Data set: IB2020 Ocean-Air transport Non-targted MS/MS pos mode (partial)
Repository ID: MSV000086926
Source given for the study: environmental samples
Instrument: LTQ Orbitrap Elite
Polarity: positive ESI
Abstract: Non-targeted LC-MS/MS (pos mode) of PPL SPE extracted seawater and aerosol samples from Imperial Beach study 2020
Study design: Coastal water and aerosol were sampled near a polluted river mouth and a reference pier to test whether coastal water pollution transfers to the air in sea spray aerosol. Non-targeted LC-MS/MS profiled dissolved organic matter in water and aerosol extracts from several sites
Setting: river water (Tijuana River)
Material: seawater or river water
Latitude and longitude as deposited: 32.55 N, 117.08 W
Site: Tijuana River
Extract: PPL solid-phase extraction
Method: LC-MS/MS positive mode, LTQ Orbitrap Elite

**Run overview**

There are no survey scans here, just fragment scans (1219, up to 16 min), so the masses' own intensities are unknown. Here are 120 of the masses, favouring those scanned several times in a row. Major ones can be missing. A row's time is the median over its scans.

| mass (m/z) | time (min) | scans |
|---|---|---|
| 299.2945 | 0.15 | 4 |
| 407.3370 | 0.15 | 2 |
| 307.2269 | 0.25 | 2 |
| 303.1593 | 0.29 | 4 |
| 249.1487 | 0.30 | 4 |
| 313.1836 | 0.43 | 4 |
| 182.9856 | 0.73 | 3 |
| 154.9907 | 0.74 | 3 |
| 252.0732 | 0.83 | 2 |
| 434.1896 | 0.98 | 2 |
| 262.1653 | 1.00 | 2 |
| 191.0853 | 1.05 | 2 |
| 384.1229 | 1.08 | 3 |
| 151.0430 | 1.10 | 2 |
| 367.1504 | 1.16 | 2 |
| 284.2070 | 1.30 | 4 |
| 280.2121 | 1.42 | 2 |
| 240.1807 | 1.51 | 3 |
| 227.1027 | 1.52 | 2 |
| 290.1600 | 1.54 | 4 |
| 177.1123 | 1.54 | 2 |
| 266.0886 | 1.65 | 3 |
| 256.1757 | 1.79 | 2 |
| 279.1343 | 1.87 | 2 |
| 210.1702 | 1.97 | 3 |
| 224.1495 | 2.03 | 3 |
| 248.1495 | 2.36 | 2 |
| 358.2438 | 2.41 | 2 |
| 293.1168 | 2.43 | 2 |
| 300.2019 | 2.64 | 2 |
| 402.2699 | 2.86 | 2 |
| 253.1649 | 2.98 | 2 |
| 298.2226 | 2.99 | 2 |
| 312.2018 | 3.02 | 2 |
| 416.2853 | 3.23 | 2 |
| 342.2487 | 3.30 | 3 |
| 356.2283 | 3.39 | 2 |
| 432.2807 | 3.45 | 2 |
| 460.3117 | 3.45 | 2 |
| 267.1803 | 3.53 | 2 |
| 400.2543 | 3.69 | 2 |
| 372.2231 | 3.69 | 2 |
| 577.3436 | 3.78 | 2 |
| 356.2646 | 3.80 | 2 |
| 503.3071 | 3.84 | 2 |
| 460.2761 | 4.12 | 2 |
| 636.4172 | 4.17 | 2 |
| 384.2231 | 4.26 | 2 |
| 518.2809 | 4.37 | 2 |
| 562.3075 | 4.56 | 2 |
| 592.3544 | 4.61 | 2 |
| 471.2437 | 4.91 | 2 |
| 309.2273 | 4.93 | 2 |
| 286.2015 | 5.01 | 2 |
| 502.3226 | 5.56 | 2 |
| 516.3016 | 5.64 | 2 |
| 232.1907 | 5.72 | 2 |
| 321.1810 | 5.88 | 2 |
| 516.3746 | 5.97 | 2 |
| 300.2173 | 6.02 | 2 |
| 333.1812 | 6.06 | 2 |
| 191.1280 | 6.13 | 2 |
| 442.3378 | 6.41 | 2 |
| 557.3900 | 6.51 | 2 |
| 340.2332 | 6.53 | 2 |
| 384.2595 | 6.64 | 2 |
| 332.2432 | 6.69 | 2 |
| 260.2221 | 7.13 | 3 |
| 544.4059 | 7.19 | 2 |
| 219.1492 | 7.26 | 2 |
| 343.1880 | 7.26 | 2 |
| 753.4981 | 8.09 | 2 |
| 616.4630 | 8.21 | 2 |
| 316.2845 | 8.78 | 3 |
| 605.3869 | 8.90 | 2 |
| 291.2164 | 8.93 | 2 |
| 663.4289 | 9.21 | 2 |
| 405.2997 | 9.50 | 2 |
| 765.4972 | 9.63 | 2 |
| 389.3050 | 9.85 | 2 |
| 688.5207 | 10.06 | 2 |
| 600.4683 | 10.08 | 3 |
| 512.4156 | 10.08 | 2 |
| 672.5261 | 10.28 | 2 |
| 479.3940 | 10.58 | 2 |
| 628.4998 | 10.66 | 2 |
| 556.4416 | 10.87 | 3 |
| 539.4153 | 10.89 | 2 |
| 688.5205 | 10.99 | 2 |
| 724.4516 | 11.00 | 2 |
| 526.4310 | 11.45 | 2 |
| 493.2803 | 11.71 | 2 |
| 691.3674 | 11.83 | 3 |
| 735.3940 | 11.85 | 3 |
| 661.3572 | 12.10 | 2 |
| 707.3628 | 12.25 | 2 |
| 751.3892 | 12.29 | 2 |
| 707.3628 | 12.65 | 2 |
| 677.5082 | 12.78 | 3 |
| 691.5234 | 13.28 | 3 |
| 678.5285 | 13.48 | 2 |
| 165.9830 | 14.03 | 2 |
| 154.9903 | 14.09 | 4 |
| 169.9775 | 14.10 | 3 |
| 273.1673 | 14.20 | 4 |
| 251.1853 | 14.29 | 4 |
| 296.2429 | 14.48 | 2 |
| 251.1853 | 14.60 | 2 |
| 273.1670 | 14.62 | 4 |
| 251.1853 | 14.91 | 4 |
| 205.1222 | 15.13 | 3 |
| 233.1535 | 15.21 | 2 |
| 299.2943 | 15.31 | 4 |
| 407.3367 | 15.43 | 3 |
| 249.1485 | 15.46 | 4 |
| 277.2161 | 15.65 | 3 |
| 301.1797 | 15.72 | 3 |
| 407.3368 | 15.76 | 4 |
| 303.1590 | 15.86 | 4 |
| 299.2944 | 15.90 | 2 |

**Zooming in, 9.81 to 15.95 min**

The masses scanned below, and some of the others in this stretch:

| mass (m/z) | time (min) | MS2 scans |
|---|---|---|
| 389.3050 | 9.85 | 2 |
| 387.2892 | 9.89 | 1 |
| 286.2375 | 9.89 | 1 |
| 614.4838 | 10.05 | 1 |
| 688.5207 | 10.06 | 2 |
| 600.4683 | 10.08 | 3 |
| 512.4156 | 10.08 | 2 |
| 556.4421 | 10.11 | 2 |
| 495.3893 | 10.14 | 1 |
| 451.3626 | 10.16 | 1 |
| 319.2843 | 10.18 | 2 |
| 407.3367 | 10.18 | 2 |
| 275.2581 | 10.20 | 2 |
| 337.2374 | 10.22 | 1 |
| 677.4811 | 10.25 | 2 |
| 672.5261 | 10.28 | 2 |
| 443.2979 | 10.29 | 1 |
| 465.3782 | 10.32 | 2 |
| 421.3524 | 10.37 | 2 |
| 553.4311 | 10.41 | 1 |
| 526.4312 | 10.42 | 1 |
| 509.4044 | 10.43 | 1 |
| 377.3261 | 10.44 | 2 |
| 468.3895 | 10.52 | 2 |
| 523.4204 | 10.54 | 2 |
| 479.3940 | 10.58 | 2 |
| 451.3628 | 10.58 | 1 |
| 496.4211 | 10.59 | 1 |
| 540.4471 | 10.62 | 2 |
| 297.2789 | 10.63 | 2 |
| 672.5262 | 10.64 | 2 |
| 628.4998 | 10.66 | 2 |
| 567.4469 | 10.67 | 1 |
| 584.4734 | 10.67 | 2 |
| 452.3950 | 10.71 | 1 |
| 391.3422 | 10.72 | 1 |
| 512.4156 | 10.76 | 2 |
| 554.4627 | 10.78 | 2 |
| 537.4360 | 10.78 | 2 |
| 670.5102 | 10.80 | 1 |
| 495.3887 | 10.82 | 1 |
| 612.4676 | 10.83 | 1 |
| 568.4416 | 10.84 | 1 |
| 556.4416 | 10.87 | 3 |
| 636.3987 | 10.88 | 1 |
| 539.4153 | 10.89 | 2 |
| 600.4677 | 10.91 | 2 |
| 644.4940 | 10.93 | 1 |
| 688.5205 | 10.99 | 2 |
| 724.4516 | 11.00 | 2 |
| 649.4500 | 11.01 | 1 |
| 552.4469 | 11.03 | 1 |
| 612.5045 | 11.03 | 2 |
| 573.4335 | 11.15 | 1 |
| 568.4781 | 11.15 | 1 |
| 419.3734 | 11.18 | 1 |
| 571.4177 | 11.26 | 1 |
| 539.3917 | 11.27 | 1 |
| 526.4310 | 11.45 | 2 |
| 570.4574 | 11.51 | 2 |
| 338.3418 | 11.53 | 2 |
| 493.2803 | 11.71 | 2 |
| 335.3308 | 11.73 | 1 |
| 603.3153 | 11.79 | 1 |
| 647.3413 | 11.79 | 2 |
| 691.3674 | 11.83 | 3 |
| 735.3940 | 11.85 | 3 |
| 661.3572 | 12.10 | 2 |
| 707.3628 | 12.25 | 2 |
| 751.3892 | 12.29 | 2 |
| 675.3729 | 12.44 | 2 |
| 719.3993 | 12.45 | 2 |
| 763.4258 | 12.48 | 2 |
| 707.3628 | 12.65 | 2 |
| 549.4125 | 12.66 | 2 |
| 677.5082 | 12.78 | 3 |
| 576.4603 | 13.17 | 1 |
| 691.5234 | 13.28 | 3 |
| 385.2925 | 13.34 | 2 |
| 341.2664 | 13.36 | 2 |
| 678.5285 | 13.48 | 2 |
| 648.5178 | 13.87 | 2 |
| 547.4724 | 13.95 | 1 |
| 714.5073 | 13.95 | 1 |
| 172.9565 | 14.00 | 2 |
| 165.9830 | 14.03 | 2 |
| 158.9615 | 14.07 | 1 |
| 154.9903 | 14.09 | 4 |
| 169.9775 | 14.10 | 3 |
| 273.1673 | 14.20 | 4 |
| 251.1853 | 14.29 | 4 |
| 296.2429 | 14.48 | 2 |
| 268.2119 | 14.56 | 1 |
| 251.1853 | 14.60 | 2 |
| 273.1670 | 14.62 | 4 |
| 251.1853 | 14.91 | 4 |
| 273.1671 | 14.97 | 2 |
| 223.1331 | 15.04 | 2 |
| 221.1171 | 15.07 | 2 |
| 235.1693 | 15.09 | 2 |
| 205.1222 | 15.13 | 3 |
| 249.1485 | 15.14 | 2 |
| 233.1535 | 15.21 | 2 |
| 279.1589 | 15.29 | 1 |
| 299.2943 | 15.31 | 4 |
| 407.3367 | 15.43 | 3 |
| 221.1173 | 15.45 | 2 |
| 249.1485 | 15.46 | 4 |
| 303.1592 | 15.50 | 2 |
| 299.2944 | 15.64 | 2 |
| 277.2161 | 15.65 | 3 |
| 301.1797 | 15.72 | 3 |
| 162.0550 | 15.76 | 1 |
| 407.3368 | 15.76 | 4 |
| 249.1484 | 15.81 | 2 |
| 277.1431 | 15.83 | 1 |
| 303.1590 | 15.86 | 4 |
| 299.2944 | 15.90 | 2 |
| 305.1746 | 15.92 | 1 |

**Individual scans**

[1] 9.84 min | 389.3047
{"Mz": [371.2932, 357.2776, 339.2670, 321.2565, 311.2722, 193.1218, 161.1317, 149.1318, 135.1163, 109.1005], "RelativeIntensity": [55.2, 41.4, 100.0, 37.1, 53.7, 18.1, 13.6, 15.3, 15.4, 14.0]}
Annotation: The ion is C25H41O3+. Likely class: Steroids and steroid derivatives.
Assigned peaks: 109.1005: C8H13+ | 135.1163: C10H15+ | 149.1318: C11H17+ | 161.1317: C12H17+ | 193.1218: C12H17O2+ (C13H24O lost) | 311.2722: C23H35+ (C2H6O3 lost) | 321.2565: C24H33+ | 339.2670: C24H35O+ | 357.2776: C24H37O2+ (CH4O lost) | 371.2932: C25H39O2+ (H2O lost)

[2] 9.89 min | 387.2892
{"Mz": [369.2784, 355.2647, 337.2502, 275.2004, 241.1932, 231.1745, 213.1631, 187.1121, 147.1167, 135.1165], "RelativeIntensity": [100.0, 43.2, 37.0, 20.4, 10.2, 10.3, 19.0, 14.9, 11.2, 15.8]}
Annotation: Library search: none. Formula: undetermined. Low-mass fragments fit 147.1167 C11H15+, 135.1165 C10H15+.

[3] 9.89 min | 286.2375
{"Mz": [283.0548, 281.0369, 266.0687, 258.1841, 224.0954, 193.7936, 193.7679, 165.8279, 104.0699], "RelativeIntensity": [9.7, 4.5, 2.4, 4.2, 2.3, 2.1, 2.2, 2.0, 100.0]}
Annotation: The ion is C16H32NO3+.
Assigned peaks: 104.0699: C4H10NO2+ (C12H22O lost)

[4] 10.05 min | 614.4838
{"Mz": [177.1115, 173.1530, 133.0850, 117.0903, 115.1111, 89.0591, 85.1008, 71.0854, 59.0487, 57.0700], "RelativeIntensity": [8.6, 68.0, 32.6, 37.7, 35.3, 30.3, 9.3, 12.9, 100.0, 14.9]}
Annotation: Likely formula C31H64O10 ([M+NH4]+, ion C31H68NO10+). Likely class: Organooxygen compounds.
Assigned peaks: 57.0700: C4H9+ | 59.0487: C3H7O+ | 71.0854: C5H11+ | 85.1008: C6H13+ | 89.0591: C4H9O2+ | 115.1111: C7H15O+ | 117.0903: C6H13O2+ | 173.1530: C10H21O2+ | 177.1115: C8H17O4+

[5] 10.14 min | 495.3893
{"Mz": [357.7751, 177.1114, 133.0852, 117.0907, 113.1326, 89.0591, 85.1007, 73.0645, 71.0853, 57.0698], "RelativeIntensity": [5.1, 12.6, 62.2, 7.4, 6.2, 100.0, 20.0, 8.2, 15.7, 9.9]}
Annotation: Likely formula C26H54O8 ([M+H]+, ion C26H55O8+). Likely class: Organooxygen compounds.
Assigned peaks: 57.0698: C4H9+ | 71.0853: C5H11+ | 73.0645: C4H9O+ | 85.1007: C6H13+ | 89.0591: C4H9O2+ | 113.1326: C8H17+ | 117.0907: C6H13O2+ | 177.1114: C8H17O4+
Ranked candidates for C26H54O8 [M+H]+: Dodecylheptaglycol, CCCCCCCCCCCCOCCOCCOCCOCCOCCOCCOCCO (0.50) | something else (0.50)

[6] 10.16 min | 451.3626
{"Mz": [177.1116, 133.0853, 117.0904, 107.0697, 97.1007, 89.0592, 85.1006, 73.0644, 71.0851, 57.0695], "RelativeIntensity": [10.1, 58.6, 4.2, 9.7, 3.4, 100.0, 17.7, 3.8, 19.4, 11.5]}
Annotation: The ion is C24H51O7+. Likely class: Organooxygen compounds.
Assigned peaks: 57.0695: C4H9+ | 71.0851: C5H11+ | 85.1006: C6H13+ | 107.0697: C4H11O3+ | 117.0904: C6H13O2+

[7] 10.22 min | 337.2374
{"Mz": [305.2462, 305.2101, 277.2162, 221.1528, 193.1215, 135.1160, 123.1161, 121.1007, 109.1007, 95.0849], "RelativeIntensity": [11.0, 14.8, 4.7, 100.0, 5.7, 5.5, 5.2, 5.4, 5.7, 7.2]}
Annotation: Likely formula C20H32O4 ([M+H]+, ion C20H33O4+).
Assigned peaks: 95.0849: C7H11+ | 109.1007: C8H13+ | 121.1007: C9H13+ | 123.1161: C9H15+ | 135.1160: C10H15+ | 193.1215: C12H17O2+ (C8H16O2 lost) | 221.1528: C14H21O2+ (C6H12O2 lost) | 305.2101: C19H29O3+ (CH4O lost)

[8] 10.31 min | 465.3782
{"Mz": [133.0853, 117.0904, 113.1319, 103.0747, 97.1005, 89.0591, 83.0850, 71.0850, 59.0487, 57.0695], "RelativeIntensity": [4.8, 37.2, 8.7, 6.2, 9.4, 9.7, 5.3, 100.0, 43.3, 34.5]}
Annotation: Ion formula probably C25H53O7+. Likely class: Organooxygen compounds.
Assigned peaks: 57.0695: C4H9+ | 59.0487: C3H7O+ | 71.0850: C5H11+ | 83.0850: C6H11+ | 97.1005: C7H13+ | 103.0747: C5H11O2+ | 113.1319: C8H17+ | 117.0904: C6H13O2+

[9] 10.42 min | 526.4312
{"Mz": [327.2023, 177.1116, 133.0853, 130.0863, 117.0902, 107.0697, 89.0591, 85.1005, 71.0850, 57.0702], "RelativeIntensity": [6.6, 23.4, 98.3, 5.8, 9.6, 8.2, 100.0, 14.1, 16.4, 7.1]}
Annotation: [M+NH4]+ of C27H56O8; a weak lead is CCCCCCCCCCCCCOCCOCCOCCOCCOCCOCCOCCO or something close to it. Likely class: Organooxygen compounds.
Assigned peaks: 57.0702: C4H9+ | 71.0850: C5H11+ | 85.1005: C6H13+ | 107.0697: C4H11O3+ | 117.0902: C6H13O2+
Ranked candidates for C27H56O8 [M+NH4]+: CCCCCCCCCCCCCOCCOCCOCCOCCOCCOCCOCCO (0.39) | CC(C)CCCCCCCCCCOCCOCCOCCOCCOCCOCCOCCO (0.04) | something else (0.57)

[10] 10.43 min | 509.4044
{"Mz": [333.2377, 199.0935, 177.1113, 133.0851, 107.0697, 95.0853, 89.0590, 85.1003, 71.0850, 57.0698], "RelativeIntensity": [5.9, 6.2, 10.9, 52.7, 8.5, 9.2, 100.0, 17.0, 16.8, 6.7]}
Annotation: Comes out with scan 9, and together they fit one molecule, C27H56O8, as [M+NH4]+ there and [M+H]+ here. That would make the ion C27H57O8+.
Assigned peaks: 57.0698: C4H9+ | 71.0850: C5H11+ | 85.1003: C6H13+ | 95.0853: C7H11+ | 107.0697: C4H11O3+

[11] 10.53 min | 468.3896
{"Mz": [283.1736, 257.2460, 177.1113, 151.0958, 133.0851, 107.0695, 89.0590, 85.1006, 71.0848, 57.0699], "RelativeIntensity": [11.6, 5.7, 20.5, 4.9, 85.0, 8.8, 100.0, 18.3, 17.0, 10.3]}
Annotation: [M+NH4]+ of C24H50O7; a weak lead is Hexaethylene glycol monododecyl ether, CCCCCCCCCCCCOCCOCCOCCOCCOCCOCCO or something close to it. Likely class: Organooxygen compounds.
Assigned peaks: 57.0699: C4H9+ | 71.0848: C5H11+ | 85.1006: C6H13+ | 107.0695: C4H11O3+ | 151.0958: C6H15O4+ | 257.2460: C16H33O2+ | 283.1736: C12H27O7+ (C12H27N lost)

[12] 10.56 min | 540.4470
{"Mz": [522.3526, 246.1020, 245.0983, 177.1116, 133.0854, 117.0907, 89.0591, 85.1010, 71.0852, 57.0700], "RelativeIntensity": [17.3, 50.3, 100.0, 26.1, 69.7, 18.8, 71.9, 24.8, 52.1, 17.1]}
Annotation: Likely formula C28H58O8 ([M+NH4]+, ion C28H62NO8+). Likely class: Organooxygen compounds.
Assigned peaks: 57.0700: C4H9+ | 71.0852: C5H11+ | 85.1010: C6H13+ | 117.0907: C6H13O2+
Ranked candidates for C28H58O8 [M+NH4]+: CCCCCCCCCCCCCCOCCOCCOCCOCCOCCOCCOCCO (0.38) | CCCCCCCCCCOCCOCCOCCOCCOCCOCCOCCOCCCC (0.06) | CCCCCCCCOCCOCCOCCOCCOCCOCCOCCOCCCCCC (0.04) | CCCCCCCOCCOCCOCCOCCOCCOCCOCCOCCCCCCC (0.04) | CCCCCCCCCCCCOCCOCCOCCOCCOCCOCCOCCOCC (0.04) | something else (0.44)

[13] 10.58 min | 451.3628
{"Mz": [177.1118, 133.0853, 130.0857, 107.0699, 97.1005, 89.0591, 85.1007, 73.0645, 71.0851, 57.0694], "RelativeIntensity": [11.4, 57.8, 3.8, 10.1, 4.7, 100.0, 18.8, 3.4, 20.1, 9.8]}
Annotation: Appears at about the same time as scan 11, and together they fit one molecule, C24H50O7, as [M+NH4]+ there and [M+H]+ here. That would make the ion C24H51O7+.
Assigned peaks: 57.0694: C4H9+ | 71.0851: C5H11+ | 85.1007: C6H13+ | 97.1005: C7H13+ | 107.0699: C4H11O3+

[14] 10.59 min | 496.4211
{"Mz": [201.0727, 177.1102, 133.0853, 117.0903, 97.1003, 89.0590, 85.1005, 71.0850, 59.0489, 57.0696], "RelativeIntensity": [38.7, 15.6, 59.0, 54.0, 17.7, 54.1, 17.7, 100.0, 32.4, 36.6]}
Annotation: [M+NH4]+ of C26H54O7; a weak lead is 3,6,9,12,15,18-Hexaoxadotriacontan-1-ol, CCCCCCCCCCCCCCOCCOCCOCCOCCOCCOCCO or something close to it. Likely class: Organooxygen compounds.
Assigned peaks: 57.0696: C4H9+ | 59.0489: C3H7O+ | 71.0850: C5H11+ | 85.1005: C6H13+ | 97.1003: C7H13+ | 117.0903: C6H13O2+
Ranked candidates for C26H54O7 [M+NH4]+: 3,6,9,12,15,18-Hexaoxadotriacontan-1-ol, CCCCCCCCCCCCCCOCCOCCOCCOCCOCCOCCO (0.34) | CCCCCCCCCCCCCOCC(C)OCCOCCOCCOCCOCCO (in silico) (0.03) | CCCCCCCCCCCCC(C)OCCOCCOCCOCCOCCOCCO (in silico) (0.03) | something else (0.60)

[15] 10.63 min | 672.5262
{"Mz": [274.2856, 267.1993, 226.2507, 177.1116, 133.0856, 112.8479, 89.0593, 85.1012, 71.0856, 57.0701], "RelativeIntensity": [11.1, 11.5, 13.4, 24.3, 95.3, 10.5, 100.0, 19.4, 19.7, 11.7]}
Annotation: Likely formula C34H70O11 ([M+NH4]+, ion C34H74NO11+). Likely class: Organooxygen compounds.
Assigned peaks: 57.0701: C4H9+ | 71.0856: C5H11+ | 85.1012: C6H13+ | 89.0593: C4H9O2+ | 177.1116: C8H17O4+
Ranked candidates for C34H70O11 [M+NH4]+: CCCCCCCCCCCCCCOCCOCCOCCOCCOCCOCCOCCOCCOCCOCCO (0.44) | CCCCCCCCOCCOCCOCCOCCOCCOCCOCCOCCOCCOCCOCCCCCC (0.12) | CCCCCCCOCCOCCOCCOCCOCCOCCOCCOCCOCCOCCOCCCCCCC (0.05) | CCCCCCCCCCOCCOCCOCCOCCOCCOCCOCCOCCOCCOCCOCCCC (0.03) | something else (0.36)

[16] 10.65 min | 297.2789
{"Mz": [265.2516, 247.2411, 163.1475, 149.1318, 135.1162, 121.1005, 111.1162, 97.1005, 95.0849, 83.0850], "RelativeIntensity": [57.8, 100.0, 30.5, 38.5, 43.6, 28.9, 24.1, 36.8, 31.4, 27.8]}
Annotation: Likely formula C19H36O2 ([M+H]+, ion C19H37O2+). Likely class: Fatty Acyls.
Assigned peaks: 83.0850: C6H11+ | 95.0849: C7H11+ | 97.1005: C7H13+ | 111.1162: C8H15+ (C11H22O2 lost) | 121.1005: C9H13+ | 135.1162: C10H15+ | 149.1318: C11H17+ | 163.1475: C12H19+ | 247.2411: C18H31+ | 265.2516: C18H33O+ (CH4O lost)

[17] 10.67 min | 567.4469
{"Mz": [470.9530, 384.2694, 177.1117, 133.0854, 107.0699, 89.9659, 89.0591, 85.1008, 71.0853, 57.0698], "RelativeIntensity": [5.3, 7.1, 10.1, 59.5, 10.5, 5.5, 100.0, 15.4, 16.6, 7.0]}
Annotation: Likely formula C30H62O9 ([M+H]+, ion C30H63O9+). Likely class: Organooxygen compounds.
Assigned peaks: 57.0698: C4H9+ | 71.0853: C5H11+ | 85.1008: C6H13+ | 89.0591: C4H9O2+ | 107.0699: C4H11O3+ | 177.1117: C8H17O4+
Ranked candidates for C30H62O9 [M+H]+: CCCCCCCCCCCCCCOCCOCCOCCOCCOCCOCCOCCOCCO (0.51) | something else (0.49)

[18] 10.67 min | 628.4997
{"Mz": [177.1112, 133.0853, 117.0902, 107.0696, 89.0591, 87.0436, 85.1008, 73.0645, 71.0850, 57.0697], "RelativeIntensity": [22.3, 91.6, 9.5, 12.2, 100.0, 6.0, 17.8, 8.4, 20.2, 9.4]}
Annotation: Likely formula C32H66O10 ([M+NH4]+, ion C32H70NO10+). Likely class: Organooxygen compounds.
Assigned peaks: 57.0697: C4H9+ | 71.0850: C5H11+ | 73.0645: C4H9O+ | 85.1008: C6H13+ | 87.0436: C4H7O2+ | 89.0591: C4H9O2+ | 107.0696: C4H11O3+ | 117.0902: C6H13O2+ | 177.1112: C8H17O4+

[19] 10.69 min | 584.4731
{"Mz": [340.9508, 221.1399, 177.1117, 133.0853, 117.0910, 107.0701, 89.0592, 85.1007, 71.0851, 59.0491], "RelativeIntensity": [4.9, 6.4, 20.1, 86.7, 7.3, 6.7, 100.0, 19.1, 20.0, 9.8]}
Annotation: Elutes with scan 17, and together they fit one molecule, C30H62O9, as [M+H]+ there and [M+NH4]+ here. [M+NH4]+ of C30H62O9; a weak lead is CCCCCCCCCCCCCCOCCOCCOCCOCCOCCOCCOCCOCCO or something close to it. Likely class: Organooxygen compounds.
Assigned peaks: 59.0491: C3H7O+ | 71.0851: C5H11+ | 85.1007: C6H13+ | 89.0592: C4H9O2+ | 107.0701: C4H11O3+ | 117.0910: C6H13O2+ | 177.1117: C8H17O4+
Ranked candidates for C30H62O9 [M+NH4]+: CCCCCCCCCCCCCCOCCOCCOCCOCCOCCOCCOCCOCCO (0.42) | something else (0.58)

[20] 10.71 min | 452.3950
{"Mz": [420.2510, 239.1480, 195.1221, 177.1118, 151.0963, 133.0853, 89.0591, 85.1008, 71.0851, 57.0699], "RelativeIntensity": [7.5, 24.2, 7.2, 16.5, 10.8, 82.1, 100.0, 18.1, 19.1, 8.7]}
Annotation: [M+NH4]+ of C24H50O6; a weak lead is CCCCCCCCCCCCCCOCCOCCOCCOCCOCCO or something close to it. Likely class: Organooxygen compounds.
Assigned peaks: 57.0699: C4H9+ | 71.0851: C5H11+ | 85.1008: C6H13+ | 151.0963: C6H15O4+ | 195.1221: C8H19O5+ | 239.1480: C10H23O6+

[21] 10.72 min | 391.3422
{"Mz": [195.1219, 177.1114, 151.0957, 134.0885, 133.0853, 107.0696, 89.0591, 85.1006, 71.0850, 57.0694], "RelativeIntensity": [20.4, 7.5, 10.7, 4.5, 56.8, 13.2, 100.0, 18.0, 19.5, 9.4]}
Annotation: [M+H]+ of C22H46O5; a weak lead is 2-[2-[2-(2-tetradecoxyethoxy)ethoxy]ethoxy]ethanol, CCCCCCCCCCCCCCOCCOCCOCCOCCO or something close to it. Likely class: Organooxygen compounds.
Assigned peaks: 57.0694: C4H9+ | 71.0850: C5H11+ | 85.1006: C6H13+ | 107.0696: C4H11O3+ | 151.0957: C6H15O4+ | 195.1219: C8H19O5+ (C14H28 lost)

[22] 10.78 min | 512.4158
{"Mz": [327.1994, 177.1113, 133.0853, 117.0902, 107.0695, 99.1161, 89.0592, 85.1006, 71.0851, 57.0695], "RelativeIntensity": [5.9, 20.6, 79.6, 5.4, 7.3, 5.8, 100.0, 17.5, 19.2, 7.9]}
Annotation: [M+NH4]+ of C26H54O8; a weak lead is Dodecylheptaglycol, CCCCCCCCCCCCOCCOCCOCCOCCOCCOCCOCCO or something close to it. Likely class: Organooxygen compounds.
Assigned peaks: 57.0695: C4H9+ | 71.0851: C5H11+ | 85.1006: C6H13+ | 89.0592: C4H9O2+ | 99.1161: C7H15+ | 107.0695: C4H11O3+ | 117.0902: C6H13O2+ | 177.1113: C8H17O4+ | 327.1994: C14H31O8+ (C12H27N lost)

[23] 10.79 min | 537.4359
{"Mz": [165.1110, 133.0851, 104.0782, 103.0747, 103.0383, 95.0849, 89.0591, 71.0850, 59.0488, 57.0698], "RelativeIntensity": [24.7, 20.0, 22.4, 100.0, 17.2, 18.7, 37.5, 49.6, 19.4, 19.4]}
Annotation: Likely formula C29H60O8 ([M+H]+, ion C29H61O8+). Likely class: Organooxygen compounds. This scan alone may not settle the call.
Assigned peaks: 57.0698: C4H9+ | 59.0488: C3H7O+ | 71.0850: C5H11+ | 95.0849: C7H11+ | 103.0383: C4H7O3+ | 103.0747: C5H11O2+ | 165.1110: C7H17O4+
Ranked candidates for C29H60O8 [M+H]+: CCCCCCCCOCC(C)OCC(C)OCC(C)OCC(C)OCC(C)OCC(C)OCC(C)O (in silico) (0.10) | something else (0.90)

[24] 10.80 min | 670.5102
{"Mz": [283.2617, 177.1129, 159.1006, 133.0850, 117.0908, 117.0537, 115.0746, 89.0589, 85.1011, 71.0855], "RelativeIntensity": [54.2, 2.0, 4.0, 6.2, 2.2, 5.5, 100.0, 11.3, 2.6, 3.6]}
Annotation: [M+NH4]+ of C34H68O11; a weak lead is CCCCCCCCCCCCCCCC(=O)OCCOCCOCCOCCOCCOCCOCCOCCOCCO or something close to it.
Assigned peaks: 89.0589: C4H9O2+ | 115.0746: C6H11O2+ | 117.0537: C5H9O3+ | 283.2617: C18H35O2+
Ranked candidates for C34H68O11 [M+NH4]+: CCCCCCCCCCCCCCCC(=O)OCCOCCOCCOCCOCCOCCOCCOCCOCCO (0.41) | CCCCCCCCCCCCOCCOCCOCCOCCOCCOCCOCCOCCOCCOC(=O)CCC (0.11) | something else (0.48)

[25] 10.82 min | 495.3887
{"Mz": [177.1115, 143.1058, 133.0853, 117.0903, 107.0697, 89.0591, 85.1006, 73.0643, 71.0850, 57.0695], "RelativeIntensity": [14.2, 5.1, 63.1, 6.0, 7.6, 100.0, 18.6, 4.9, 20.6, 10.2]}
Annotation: Elutes with scan 22, and the two masses fit one molecule, C26H54O8, as [M+NH4]+ there and [M+H]+ here. The ion is then C26H55O8+.
Assigned peaks: 57.0695: C4H9+ | 71.0850: C5H11+ | 73.0643: C4H9O+ | 85.1006: C6H13+ | 89.0591: C4H9O2+ | 107.0697: C4H11O3+ | 117.0903: C6H13O2+ | 143.1058: C8H15O2+ | 177.1115: C8H17O4+

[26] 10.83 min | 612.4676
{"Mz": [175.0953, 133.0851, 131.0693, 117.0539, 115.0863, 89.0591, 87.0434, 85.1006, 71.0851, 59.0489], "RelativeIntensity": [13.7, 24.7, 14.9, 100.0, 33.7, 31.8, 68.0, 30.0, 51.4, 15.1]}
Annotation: Ion formula probably C31H66NO10+. This scan alone may not settle the call.
Assigned peaks: 59.0489: C3H7O+ | 71.0851: C5H11+ | 85.1006: C6H13+ | 87.0434: C4H7O2+ | 89.0591: C4H9O2+ | 117.0539: C5H9O3+ | 131.0693: C6H11O3+ | 175.0953: C8H15O4+

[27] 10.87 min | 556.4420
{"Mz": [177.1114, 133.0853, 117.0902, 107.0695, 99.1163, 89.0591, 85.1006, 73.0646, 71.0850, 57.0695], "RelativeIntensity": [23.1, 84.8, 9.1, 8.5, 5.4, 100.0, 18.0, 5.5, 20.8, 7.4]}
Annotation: [M+NH4]+ of C28H58O9; a weak lead is Octaethylene glycol monododecyl ether, CCCCCCCCCCCCOCCOCCOCCOCCOCCOCCOCCOCCO or something close to it. Likely class: Organooxygen compounds.
Assigned peaks: 57.0695: C4H9+ | 71.0850: C5H11+ | 73.0646: C4H9O+ | 85.1006: C6H13+ | 89.0591: C4H9O2+ | 99.1163: C7H15+ | 107.0695: C4H11O3+ | 117.0902: C6H13O2+ | 177.1114: C8H17O4+
Ranked candidates for C28H58O9 [M+NH4]+: Octaethylene glycol monododecyl ether, CCCCCCCCCCCCOCCOCCOCCOCCOCCOCCOCCOCCO (0.42) | something else (0.58)

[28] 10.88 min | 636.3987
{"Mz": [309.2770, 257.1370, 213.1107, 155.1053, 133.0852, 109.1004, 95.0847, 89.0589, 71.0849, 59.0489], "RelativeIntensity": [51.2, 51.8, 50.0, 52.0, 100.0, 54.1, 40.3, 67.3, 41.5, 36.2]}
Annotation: Ion formula probably C31H58NO12+. This spectrum alone may not be enough to confirm it.
Assigned peaks: 59.0489: C3H7O+ | 71.0849: C5H11+ | 89.0589: C4H9O2+ | 95.0847: C7H11+ | 109.1004: C8H13+ | 155.1053: C9H15O2+ | 213.1107: C11H17O4+ | 257.1370: C13H21O5+ | 309.2770: C20H37O2+

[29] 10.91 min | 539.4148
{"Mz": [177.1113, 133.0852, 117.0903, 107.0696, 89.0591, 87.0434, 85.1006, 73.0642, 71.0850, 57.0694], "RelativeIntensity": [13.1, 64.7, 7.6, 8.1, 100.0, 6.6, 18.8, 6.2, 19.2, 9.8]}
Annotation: Comes out with scan 27, and the two masses fit one molecule, C28H58O9, as [M+NH4]+ there and [M+H]+ here. Likely Octaethylene glycol monododecyl ether, CCCCCCCCCCCCOCCOCCOCCOCCOCCOCCOCCOCCO or a close isomer (C28H58O9, [M+H]+). Likely class: Organooxygen compounds.
Assigned peaks: 57.0694: C4H9+ | 71.0850: C5H11+ | 73.0642: C4H9O+ | 85.1006: C6H13+ | 87.0434: C4H7O2+ | 89.0591: C4H9O2+ | 107.0696: C4H11O3+ | 117.0903: C6H13O2+ | 177.1113: C8H17O4+

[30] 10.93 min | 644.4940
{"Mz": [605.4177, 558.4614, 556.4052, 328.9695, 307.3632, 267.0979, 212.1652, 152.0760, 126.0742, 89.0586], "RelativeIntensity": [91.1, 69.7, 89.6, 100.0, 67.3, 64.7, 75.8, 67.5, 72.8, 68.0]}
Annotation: Ion formula probably C32H70NO11+. This scan alone may not settle the call. Some main peaks are unassigned, so the spectrum may be mixed.

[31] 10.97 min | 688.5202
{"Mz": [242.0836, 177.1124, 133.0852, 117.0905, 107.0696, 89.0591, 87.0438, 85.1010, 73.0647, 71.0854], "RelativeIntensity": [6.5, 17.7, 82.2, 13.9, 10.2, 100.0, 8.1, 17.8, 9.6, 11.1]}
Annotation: [M+NH4]+ of C34H70O12; a weak lead is CCCCCCCCCCCCOCCOCCOCCOCCOCCOCCOCCOCCOCCOCCOCCO or something close to it. Likely class: Organooxygen compounds.
Assigned peaks: 71.0854: C5H11+ | 73.0647: C4H9O+ | 85.1010: C6H13+ | 87.0438: C4H7O2+ | 89.0591: C4H9O2+ | 107.0696: C4H11O3+ | 117.0905: C6H13O2+

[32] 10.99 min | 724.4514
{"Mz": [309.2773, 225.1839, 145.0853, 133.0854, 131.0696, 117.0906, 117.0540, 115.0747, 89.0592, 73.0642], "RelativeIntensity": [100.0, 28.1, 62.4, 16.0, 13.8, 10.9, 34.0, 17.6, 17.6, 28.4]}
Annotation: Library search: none. Formula: undetermined. Low-mass fragments fit 145.0853 C7H13O3+, 131.0696 C6H11O3+, 117.0906 C6H13O2+, 117.0540 C5H9O3+, 115.0747 C6H11O2+, 89.0592 C4H9O2+, 73.0642 C4H9O+. Often a marker: 89.0592 (polyethylene glycol unit); isomers are possible.

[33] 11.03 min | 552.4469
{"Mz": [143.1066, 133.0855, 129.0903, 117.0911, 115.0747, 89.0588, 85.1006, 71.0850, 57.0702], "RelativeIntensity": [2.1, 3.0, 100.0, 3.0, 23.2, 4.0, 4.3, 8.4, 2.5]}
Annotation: Likely formula C29H58O8 ([M+NH4]+, ion C29H62NO8+).
Assigned peaks: 71.0850: C5H11+ | 85.1006: C6H13+ | 115.0747: C6H11O2+ | 129.0903: C7H13O2+

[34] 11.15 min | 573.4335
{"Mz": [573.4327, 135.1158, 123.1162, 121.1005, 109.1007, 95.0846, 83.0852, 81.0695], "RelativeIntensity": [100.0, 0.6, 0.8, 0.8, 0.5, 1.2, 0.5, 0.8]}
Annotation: Likely formula C30H62O8 ([M+Na]+, ion C30H62NaO8+). Another ion of the same compound would help confirm this.
Assigned peaks: 81.0695: C6H9+ | 83.0852: C6H11+ | 95.0846: C7H11+ | 109.1007: C8H13+ | 121.1005: C9H13+ | 123.1162: C9H15+ | 135.1158: C10H15+ | 573.4327: C30H62NaO8+ (precursor)

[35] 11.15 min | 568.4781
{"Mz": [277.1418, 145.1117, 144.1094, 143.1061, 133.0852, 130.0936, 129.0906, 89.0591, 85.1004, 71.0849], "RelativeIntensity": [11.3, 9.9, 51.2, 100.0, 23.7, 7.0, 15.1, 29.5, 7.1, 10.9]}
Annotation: Appears at about the same time as scan 34, and together they fit one molecule, C30H62O8, as [M+Na]+ there and [M+NH4]+ here. [M+NH4]+ of C30H62O8; a weak lead is CCCCCCCCCCCCCCCCOCCOCCOCCOCCOCCOCCOCCO or something close to it. Likely class: Organooxygen compounds.
Assigned peaks: 71.0849: C5H11+ | 85.1004: C6H13+ | 129.0906: C7H13O2+ | 143.1061: C8H15O2+
Ranked candidates for C30H62O8 [M+NH4]+: CCCCCCCCCCCCCCCCOCCOCCOCCOCCOCCOCCOCCO (0.39) | CCCCCCCCCCCCCCCOCC(C)OCCOCCOCCOCCOCCOCCO (0.04) | something else (0.57)

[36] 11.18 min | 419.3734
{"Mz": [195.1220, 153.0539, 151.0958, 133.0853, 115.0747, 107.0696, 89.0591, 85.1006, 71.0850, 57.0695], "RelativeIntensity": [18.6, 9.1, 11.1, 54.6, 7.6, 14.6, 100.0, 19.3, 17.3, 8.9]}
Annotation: Likely 2-[2-[2-(2-hexadecoxyethoxy)ethoxy]ethoxy]ethanol, CCCCCCCCCCCCCCCCOCCOCCOCCOCCO or a close isomer (C24H50O5, [M+H]+). Likely class: Organooxygen compounds.
Assigned peaks: 57.0695: C4H9+ | 71.0850: C5H11+ | 85.1006: C6H13+ | 107.0696: C4H11O3+ | 115.0747: C6H11O2+ | 151.0958: C6H15O4+ | 195.1220: C8H19O5+

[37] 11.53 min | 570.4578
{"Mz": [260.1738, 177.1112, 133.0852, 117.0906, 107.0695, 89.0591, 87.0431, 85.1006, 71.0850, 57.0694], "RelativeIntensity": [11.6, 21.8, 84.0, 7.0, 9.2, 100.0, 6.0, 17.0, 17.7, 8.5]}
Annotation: [M+NH4]+ of C29H60O9; a weak lead is CCCCCCCCCCCCCOCCOCCOCCOCCOCCOCCOCCOCCO or something close to it. Likely class: Organooxygen compounds.
Assigned peaks: 57.0694: C4H9+ | 71.0850: C5H11+ | 85.1006: C6H13+ | 87.0431: C4H7O2+ | 89.0591: C4H9O2+ | 107.0695: C4H11O3+ | 117.0906: C6H13O2+ | 177.1112: C8H17O4+
Ranked candidates for C29H60O9 [M+NH4]+: CCCCCCCCCCCCCOCCOCCOCCOCCOCCOCCOCCOCCO (0.26) | CC(C)CCCCCCCCCCOCCOCCOCCOCCOCCOCCOCCOCCO (0.10) | something else (0.64)

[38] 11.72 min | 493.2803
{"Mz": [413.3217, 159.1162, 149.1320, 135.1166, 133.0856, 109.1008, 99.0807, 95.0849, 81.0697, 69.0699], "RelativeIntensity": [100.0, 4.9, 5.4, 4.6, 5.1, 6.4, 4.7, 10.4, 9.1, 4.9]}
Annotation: Ion formula probably C22H46NaO8S+.
Assigned peaks: 69.0699: C5H9+ | 81.0697: C6H9+ | 95.0849: C7H11+ | 99.0807: C6H11O+ | 109.1008: C8H13+ | 135.1166: C10H15+ | 149.1320: C11H17+ | 159.1162: C12H15+ | 413.3217: C22H46NaO5+ (SO3 lost)
Ranked candidates for C22H46O8S [M+Na]+: CCCCCCCCCCCCCCOCCOCCOCCOCCOS(=O)(=O)O (0.17) | CCCCCCCCCCCCCCCCOCC(O)COCC(O)COS(=O)(=O)O (in silico) (0.03) | something else (0.80)

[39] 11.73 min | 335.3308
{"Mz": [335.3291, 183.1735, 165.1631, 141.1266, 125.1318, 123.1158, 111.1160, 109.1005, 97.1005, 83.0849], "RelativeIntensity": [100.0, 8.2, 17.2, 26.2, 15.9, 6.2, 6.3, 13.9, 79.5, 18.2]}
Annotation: The ion is C23H43O+.
Assigned peaks: 83.0849: C6H11+ | 97.1005: C7H13+ | 109.1005: C8H13+ | 111.1160: C8H15+ | 123.1158: C9H15+ | 125.1318: C9H17+ | 141.1266: C9H17O+ (C14H26 lost) | 165.1631: C12H21+ (C11H22O lost) | 183.1735: C12H23O+ (C11H20 lost) | 335.3291: C23H43O+ (precursor)

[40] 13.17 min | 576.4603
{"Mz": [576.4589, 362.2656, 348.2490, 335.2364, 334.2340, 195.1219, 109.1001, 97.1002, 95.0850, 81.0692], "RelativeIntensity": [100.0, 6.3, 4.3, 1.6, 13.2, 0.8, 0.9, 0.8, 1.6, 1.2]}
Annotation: Likely formula C33H63NO5 ([M+Na]+, ion C33H63NNaO5+). Likely class: Carboxylic acids and derivatives.
Assigned peaks: 81.0692: C6H9+ | 95.0850: C7H11+ | 97.1002: C7H13+ | 109.1001: C8H13+ | 195.1219: C8H19O5+ | 334.2340: C18H33NNaO3+ | 348.2490: C19H35NNaO3+ | 362.2656: C20H37NNaO3+ | 576.4589: C33H63NNaO5+ (precursor)
Ranked candidates for C33H63NO5 [M+Na]+: NAGly 15:0/16:0, CCCCCCCCCCCCCCC(=O)OC(CCCCCCCC)CCCCCCC(=O)NCC(=O)O (0.19) | Topostin B-553, CCCCCCCCCCCCCC(CC(=O)NCC(=O)O)OC(=O)CCCCCCCCCCCC(C)C (0.06) | CC(C)CCCCCCCCCCCC(=O)OC(CCCCCCCCCCC(C)C)CC(=O)NCC(=O)O (0.03) | something else (0.72)

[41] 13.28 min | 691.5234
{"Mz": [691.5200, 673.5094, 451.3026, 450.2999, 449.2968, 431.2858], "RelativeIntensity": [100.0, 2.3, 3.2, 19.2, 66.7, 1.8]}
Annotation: Likely formula C38H72N2O7 ([M+Na]+, ion C38H72N2NaO7+).
Assigned peaks: 449.2968: C23H42N2NaO5+ | 691.5200: C38H72N2NaO7+ (precursor)
Ranked candidates for C38H72N2O7 [M+Na]+: CC(C)CCCCCCCCCCCC(=O)OC(CCCCCCCCCCCC(C)C)CC(=O)NCCC(=O)NC(CO)C(=O)O (0.10) | COC(=O)C(CO)NC(=O)CNC(=O)CC(CCCCCCCCCCCC(C)C)OC(=O)CCCCCCCCCCCC(C)C (in silico) (0.10) | CC(C)CCCCCCCCCCCC(=O)OC(CCCCCCCCCCCC(C)C)CC(=O)NCC(=O)NC(C(=O)O)C(C)O (0.04) | CC(C)CCCCCCCCCCCCC(CC(=O)NCC(=O)NC(CO)C(=O)O)OC(=O)CCCCCCCCCCCC(C)C (in silico) (0.03) | something else (0.73)

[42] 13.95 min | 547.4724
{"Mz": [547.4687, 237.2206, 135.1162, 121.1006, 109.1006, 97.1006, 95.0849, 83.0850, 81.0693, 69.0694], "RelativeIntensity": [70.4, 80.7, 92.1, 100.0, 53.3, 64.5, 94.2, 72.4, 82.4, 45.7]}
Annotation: The ion is C35H63O4+. Likely class: Glycerolipids.
Assigned peaks: 69.0694: C5H9+ | 81.0693: C6H9+ | 83.0850: C6H11+ | 95.0849: C7H11+ | 97.1006: C7H13+ | 109.1006: C8H13+ | 121.1006: C9H13+ | 135.1162: C10H15+ | 237.2206: C16H29O+ | 547.4687: C35H63O4+ (precursor)

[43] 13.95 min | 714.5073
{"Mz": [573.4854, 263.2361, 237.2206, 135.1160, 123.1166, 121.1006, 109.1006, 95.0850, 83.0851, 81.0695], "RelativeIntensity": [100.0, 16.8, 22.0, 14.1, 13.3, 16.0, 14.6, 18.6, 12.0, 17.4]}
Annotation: Fragments are those of a phosphatidylethanolamine. Mass fits PE 34:3, C39H72NO8P, as [M+H]+.
Assigned peaks: 81.0695: C6H9+ | 83.0851: C6H11+ | 95.0850: C7H11+ | 109.1006: C8H13+ | 121.1006: C9H13+ | 123.1166: C9H15+ | 135.1160: C10H15+ | 237.2206: C16H29O+ | 263.2361: C18H31O+ | 573.4854: C37H65O4+ (C2H8NO4P lost)

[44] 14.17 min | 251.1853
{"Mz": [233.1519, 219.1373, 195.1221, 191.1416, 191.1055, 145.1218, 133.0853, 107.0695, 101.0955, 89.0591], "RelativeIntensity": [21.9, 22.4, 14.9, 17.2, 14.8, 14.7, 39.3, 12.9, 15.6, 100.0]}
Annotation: [M+H]+ of C12H26O5; a weak lead is Tetraethyleneglycol monobutyl ether, CCCCOCCOCCOCCOCCO or something close to it. Likely class: Organooxygen compounds.
Assigned peaks: 89.0591: C4H9O2+ (C8H18O3 lost) | 101.0955: C6H13O+ (C6H14O4 lost) | 107.0695: C4H11O3+ (C8H16O2 lost) | 145.1218: C8H17O2+ (C4H10O3 lost) | 195.1221: C8H19O5+ (C4H8 lost)
Ranked candidates for C12H26O5 [M+H]+: Tetraethyleneglycol monobutyl ether, CCCCOCCOCCOCCOCCO (0.34) | something else (0.66)

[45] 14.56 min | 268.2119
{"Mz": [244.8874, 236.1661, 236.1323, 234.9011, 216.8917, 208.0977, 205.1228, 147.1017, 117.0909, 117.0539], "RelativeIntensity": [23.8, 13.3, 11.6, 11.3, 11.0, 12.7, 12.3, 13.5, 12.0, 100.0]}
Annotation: Ion formula probably C12H30NO5+. Another ion of the same compound would help confirm this.
Assigned peaks: 117.0539: C5H9O3+ | 117.0909: C6H13O2+ | 147.1017: C7H15O3+

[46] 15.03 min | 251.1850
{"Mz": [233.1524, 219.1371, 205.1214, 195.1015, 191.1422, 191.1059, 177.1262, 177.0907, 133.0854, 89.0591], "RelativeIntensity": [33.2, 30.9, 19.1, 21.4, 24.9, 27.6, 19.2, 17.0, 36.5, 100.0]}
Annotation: [M+H]+ of C12H26O5; a weak lead is Tetraethyleneglycol monobutyl ether, CCCCOCCOCCOCCOCCO or something close to it.

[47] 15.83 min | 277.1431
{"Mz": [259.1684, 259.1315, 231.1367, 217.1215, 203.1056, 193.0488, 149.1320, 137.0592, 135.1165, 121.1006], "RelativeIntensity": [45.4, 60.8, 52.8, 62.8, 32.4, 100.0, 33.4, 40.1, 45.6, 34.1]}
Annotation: The ion is C16H21O4+.
Assigned peaks: 121.1006: C9H13+ (C7H8O4 lost) | 135.1165: C10H15+ (C6H6O4 lost) | 137.0592: C8H9O2+ (C8H12O2 lost) | 149.1320: C11H17+ (C5H4O4 lost) | 193.0488: C10H9O4+ (C6H12 lost) | 203.1056: C13H15O2+ (C3H6O2 lost) | 217.1215: C14H17O2+ (C2H4O2 lost) | 231.1367: C15H19O2+ (CH2O2 lost) | 259.1315: C16H19O3+ (H2O lost)

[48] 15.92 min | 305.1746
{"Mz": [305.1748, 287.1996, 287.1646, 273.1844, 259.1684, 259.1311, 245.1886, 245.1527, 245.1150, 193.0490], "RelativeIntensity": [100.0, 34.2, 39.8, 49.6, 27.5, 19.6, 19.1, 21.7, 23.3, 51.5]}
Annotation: The ion is C18H25O4+.
Assigned peaks: 193.0490: C10H9O4+ (C8H16 lost) | 245.1150: C15H17O3+ (C3H8O lost) | 245.1527: C16H21O2+ (C2H4O2 lost) | 259.1311: C16H19O3+ (C2H6O lost) | 259.1684: C17H23O2+ (CH2O2 lost) | 305.1748: C18H25O4+ (precursor)

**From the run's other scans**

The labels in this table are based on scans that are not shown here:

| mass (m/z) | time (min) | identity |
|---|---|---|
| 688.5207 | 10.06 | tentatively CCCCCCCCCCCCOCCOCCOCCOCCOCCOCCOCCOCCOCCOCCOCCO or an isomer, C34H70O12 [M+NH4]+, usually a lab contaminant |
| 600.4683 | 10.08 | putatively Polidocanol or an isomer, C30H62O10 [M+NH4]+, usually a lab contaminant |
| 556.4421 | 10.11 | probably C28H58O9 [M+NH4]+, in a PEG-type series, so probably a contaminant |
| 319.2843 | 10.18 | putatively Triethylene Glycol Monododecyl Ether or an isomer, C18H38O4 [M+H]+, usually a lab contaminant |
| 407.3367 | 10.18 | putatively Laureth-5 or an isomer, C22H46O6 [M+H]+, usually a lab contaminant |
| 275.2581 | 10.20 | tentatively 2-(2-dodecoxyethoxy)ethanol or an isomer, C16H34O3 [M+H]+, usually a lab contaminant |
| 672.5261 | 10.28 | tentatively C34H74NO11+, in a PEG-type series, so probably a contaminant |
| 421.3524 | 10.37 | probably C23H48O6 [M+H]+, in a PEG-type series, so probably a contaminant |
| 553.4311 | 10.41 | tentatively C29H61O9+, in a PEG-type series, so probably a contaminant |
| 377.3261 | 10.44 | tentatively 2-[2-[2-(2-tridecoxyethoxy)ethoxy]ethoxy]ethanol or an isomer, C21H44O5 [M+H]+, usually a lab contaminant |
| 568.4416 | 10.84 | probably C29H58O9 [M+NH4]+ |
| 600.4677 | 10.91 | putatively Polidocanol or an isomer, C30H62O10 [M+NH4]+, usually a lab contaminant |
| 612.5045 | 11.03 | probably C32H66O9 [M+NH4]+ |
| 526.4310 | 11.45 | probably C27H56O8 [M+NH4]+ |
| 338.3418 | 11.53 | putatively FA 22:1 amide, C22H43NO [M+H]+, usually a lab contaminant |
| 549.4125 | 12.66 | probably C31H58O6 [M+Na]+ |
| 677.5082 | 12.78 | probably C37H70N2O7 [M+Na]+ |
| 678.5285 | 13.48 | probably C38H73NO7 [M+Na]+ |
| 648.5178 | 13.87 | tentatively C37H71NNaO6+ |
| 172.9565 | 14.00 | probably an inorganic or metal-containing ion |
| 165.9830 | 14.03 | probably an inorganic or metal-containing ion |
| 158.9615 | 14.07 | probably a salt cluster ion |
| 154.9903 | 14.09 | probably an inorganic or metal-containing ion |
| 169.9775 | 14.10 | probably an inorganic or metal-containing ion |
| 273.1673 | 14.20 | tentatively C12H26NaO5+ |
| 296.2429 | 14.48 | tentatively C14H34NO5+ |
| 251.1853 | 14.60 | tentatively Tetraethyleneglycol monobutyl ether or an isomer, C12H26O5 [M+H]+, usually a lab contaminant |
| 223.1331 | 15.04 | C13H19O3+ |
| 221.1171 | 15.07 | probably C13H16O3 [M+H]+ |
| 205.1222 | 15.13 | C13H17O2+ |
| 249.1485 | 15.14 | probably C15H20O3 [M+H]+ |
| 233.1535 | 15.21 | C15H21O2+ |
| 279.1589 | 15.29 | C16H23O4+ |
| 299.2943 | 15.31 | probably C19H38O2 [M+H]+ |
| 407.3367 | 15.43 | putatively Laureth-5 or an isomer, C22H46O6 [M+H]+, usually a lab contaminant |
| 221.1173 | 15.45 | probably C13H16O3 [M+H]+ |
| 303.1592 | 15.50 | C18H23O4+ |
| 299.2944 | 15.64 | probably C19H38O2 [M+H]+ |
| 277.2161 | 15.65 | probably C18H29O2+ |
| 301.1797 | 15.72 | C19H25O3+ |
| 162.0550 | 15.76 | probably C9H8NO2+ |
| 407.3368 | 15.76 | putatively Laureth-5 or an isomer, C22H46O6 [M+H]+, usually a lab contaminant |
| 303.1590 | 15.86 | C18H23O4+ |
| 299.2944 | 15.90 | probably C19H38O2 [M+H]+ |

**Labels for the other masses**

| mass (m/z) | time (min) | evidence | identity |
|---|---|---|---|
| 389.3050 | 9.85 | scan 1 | C25H41O3+ |
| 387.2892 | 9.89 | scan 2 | unknown |
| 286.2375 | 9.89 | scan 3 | C16H32NO3+ |
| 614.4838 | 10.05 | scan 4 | probably C31H64O10 [M+NH4]+, in a PEG-type series, so probably a contaminant |
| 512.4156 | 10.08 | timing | probably [M+NH4]+ of the molecule that gives 495.3893 (C26H54O8) |
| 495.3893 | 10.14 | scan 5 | probably C26H54O8 [M+H]+ |
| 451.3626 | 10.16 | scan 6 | C24H51O7+ |
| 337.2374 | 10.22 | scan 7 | probably C20H32O4 [M+H]+ |
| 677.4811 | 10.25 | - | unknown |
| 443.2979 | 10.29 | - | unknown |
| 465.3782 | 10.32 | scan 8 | tentatively C25H53O7+, in a PEG-type series, so probably a contaminant |
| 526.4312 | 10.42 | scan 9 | tentatively CCCCCCCCCCCCCOCCOCCOCCOCCOCCOCCOCCO or an isomer, C27H56O8 [M+NH4]+, usually a lab contaminant |
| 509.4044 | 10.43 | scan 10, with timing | probably [M+H]+ of the molecule that gives 526.4312 (tentatively CCCCCCCCCCCCCOCCOCCOCCOCCOCCOCCOCCO or an isomer), usually a lab contaminant |
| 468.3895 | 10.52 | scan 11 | tentatively Hexaethylene glycol monododecyl ether or an isomer, C24H50O7 [M+NH4]+, usually a lab contaminant |
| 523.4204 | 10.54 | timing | probably [M+H]+ of the molecule that gives 540.4471 (C28H58O8), in a PEG-type series, so probably a contaminant |
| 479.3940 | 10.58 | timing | probably [M+H]+ of the molecule that gives 496.4211 (tentatively 3,6,9,12,15,18-Hexaoxadotriacontan-1-ol or an isomer), usually a lab contaminant |
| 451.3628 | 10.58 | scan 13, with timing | probably [M+H]+ of the molecule that gives 468.3895 (tentatively Hexaethylene glycol monododecyl ether or an isomer), usually a lab contaminant |
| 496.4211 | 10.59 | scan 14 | tentatively 3,6,9,12,15,18-Hexaoxadotriacontan-1-ol or an isomer, C26H54O7 [M+NH4]+, usually a lab contaminant |
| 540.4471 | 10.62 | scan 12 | probably C28H58O8 [M+NH4]+, in a PEG-type series, so probably a contaminant |
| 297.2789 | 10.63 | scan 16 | probably C19H36O2 [M+H]+ |
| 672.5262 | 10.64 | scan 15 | probably C34H70O11 [M+NH4]+, in a PEG-type series, so probably a contaminant |
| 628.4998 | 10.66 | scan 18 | probably C32H66O10 [M+NH4]+, in a PEG-type series, so probably a contaminant |
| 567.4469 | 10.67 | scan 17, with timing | probably [M+H]+ of the molecule that gives 584.4734 (tentatively CCCCCCCCCCCCCCOCCOCCOCCOCCOCCOCCOCCOCCO or an isomer), usually a lab contaminant |
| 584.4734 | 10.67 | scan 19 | tentatively CCCCCCCCCCCCCCOCCOCCOCCOCCOCCOCCOCCOCCO or an isomer, C30H62O9 [M+NH4]+, usually a lab contaminant |
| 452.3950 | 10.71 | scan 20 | tentatively CCCCCCCCCCCCCCOCCOCCOCCOCCOCCO or an isomer, C24H50O6 [M+NH4]+, usually a lab contaminant |
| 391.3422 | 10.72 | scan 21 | tentatively 2-[2-[2-(2-tetradecoxyethoxy)ethoxy]ethoxy]ethanol or an isomer, C22H46O5 [M+H]+, usually a lab contaminant |
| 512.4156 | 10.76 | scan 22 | tentatively Dodecylheptaglycol or an isomer, C26H54O8 [M+NH4]+, usually a lab contaminant |
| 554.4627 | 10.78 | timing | probably [M+NH4]+ of the molecule that gives 537.4360 (C29H60O8) |
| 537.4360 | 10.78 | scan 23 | probably C29H60O8 [M+H]+ |
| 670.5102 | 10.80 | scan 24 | tentatively CCCCCCCCCCCCCCCC(=O)OCCOCCOCCOCCOCCOCCOCCOCCOCCO or an isomer, C34H68O11 [M+NH4]+, usually a lab contaminant |
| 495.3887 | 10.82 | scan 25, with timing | probably [M+H]+ of the molecule that gives 512.4156 (tentatively Dodecylheptaglycol or an isomer), usually a lab contaminant |
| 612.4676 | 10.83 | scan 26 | tentatively C31H66NO10+ |
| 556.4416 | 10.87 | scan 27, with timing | probably [M+NH4]+ of the molecule that gives 539.4153 (likely Octaethylene glycol monododecyl ether or an isomer), usually a lab contaminant |
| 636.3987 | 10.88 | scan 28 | tentatively C31H58NO12+ |
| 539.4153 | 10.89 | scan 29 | likely Octaethylene glycol monododecyl ether or an isomer, C28H58O9 [M+H]+, usually a lab contaminant |
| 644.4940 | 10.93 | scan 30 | tentatively C32H70NO11+ (the spectrum may be mixed), in a PEG-type series, so probably a contaminant |
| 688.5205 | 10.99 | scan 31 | tentatively CCCCCCCCCCCCOCCOCCOCCOCCOCCOCCOCCOCCOCCOCCOCCO or an isomer, C34H70O12 [M+NH4]+, usually a lab contaminant |
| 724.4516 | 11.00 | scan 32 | unknown |
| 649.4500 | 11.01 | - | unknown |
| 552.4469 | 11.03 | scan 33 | probably C29H58O8 [M+NH4]+ |
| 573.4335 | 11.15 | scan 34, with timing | probably [M+Na]+ of the molecule that gives 568.4781 (tentatively CCCCCCCCCCCCCCCCOCCOCCOCCOCCOCCOCCOCCO or an isomer), usually a lab contaminant |
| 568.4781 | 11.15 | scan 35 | tentatively CCCCCCCCCCCCCCCCOCCOCCOCCOCCOCCOCCOCCO or an isomer, C30H62O8 [M+NH4]+, usually a lab contaminant |
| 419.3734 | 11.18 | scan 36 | likely 2-[2-[2-(2-hexadecoxyethoxy)ethoxy]ethoxy]ethanol or an isomer, C24H50O5 [M+H]+, usually a lab contaminant |
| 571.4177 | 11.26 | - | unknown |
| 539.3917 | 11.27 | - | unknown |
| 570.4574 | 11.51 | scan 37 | tentatively CCCCCCCCCCCCCOCCOCCOCCOCCOCCOCCOCCOCCO or an isomer, C29H60O9 [M+NH4]+, usually a lab contaminant |
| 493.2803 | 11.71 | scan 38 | tentatively C22H46NaO8S+ |
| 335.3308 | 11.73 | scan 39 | C23H43O+ |
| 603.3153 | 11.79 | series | likely an ethoxylated polymer, in a series with steps of C2H4O |
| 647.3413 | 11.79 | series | likely an ethoxylated polymer, in a series with steps of C2H4O |
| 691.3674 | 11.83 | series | likely an ethoxylated polymer, in a series with steps of C2H4O |
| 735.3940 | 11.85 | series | likely an ethoxylated polymer, in a series with steps of C2H4O |
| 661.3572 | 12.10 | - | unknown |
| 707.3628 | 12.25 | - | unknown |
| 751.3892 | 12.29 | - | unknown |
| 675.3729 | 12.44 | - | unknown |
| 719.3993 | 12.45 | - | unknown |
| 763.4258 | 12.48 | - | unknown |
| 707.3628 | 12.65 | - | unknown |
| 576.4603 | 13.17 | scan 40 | probably C33H63NO5 [M+Na]+ |
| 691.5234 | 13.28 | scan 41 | probably C38H72N2O7 [M+Na]+ |
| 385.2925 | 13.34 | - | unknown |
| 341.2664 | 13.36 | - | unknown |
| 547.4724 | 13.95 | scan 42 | C35H63O4+ |
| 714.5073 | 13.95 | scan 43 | PE 34:3, C39H72NO8P [M+H]+ |
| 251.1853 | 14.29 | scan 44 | tentatively Tetraethyleneglycol monobutyl ether or an isomer, C12H26O5 [M+H]+, usually a lab contaminant |
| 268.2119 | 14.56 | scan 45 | tentatively C12H30NO5+ |
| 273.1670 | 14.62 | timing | probably [M+Na]+ of the molecule that gives 251.1853 (tentatively Tetraethyleneglycol monobutyl ether or an isomer), usually a lab contaminant |
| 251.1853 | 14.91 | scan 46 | tentatively Tetraethyleneglycol monobutyl ether or an isomer, C12H26O5 [M+H]+, usually a lab contaminant |
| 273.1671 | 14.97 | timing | probably [M+Na]+ of the molecule that gives 251.1853 (tentatively Tetraethyleneglycol monobutyl ether or an isomer), usually a lab contaminant |
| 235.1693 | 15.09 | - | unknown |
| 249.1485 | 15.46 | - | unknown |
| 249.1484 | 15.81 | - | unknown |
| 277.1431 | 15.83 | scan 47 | C16H21O4+ |
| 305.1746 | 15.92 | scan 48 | C18H25O4+ |

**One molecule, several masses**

- At 10.14 min, 2 masses probably come from one molecule, C26H54O8: 495.3893 [M+H]+ and 512.4156 [M+NH4]+.
- At 10.42 min, 2 masses probably come from one molecule, tentatively CCCCCCCCCCCCCOCCOCCOCCOCCOCCOCCOCCO or an isomer (C27H56O8), usually a lab contaminant: 526.4312 [M+NH4]+ and 509.4044 [M+H]+.
- At 10.52 min, 2 masses probably come from one molecule, tentatively Hexaethylene glycol monododecyl ether or an isomer (C24H50O7), usually a lab contaminant: 468.3895 [M+NH4]+ and 451.3628 [M+H]+.
- At 10.59 min, 2 masses probably come from one molecule, tentatively 3,6,9,12,15,18-Hexaoxadotriacontan-1-ol or an isomer (C26H54O7), usually a lab contaminant: 496.4211 [M+NH4]+ and 479.3940 [M+H]+.
- At 10.62 min, 2 masses probably come from one molecule, C28H58O8, in a PEG-type series, so probably a contaminant: 540.4471 [M+NH4]+ and 523.4204 [M+H]+.
- At 10.67 min, 2 masses probably come from one molecule, tentatively CCCCCCCCCCCCCCOCCOCCOCCOCCOCCOCCOCCOCCO or an isomer (C30H62O9), usually a lab contaminant: 584.4734 [M+NH4]+ and 567.4469 [M+H]+.
- At 10.76 min, 2 masses probably come from one molecule, tentatively Dodecylheptaglycol or an isomer (C26H54O8), usually a lab contaminant: 512.4156 [M+NH4]+ and 495.3887 [M+H]+.
- At 10.78 min, 2 masses probably come from one molecule, C29H60O8: 537.4360 [M+H]+ and 554.4627 [M+NH4]+.
- At 10.89 min, 2 masses probably come from one molecule, likely Octaethylene glycol monododecyl ether or an isomer (C28H58O9), usually a lab contaminant: 539.4153 [M+H]+ and 556.4416 [M+NH4]+.
- At 11.15 min, 2 masses probably come from one molecule, tentatively CCCCCCCCCCCCCCCCOCCOCCOCCOCCOCCOCCOCCO or an isomer (C30H62O8), usually a lab contaminant: 568.4781 [M+NH4]+ and 573.4335 [M+Na]+.
- At 14.60 min, 2 masses probably come from one molecule, tentatively Tetraethyleneglycol monobutyl ether or an isomer (C12H26O5), usually a lab contaminant: 251.1853 [M+H]+ and 273.1670 [M+Na]+.
- At 14.91 min, 2 masses probably come from one molecule, tentatively Tetraethyleneglycol monobutyl ether or an isomer (C12H26O5), usually a lab contaminant: 251.1853 [M+H]+ and 273.1671 [M+Na]+.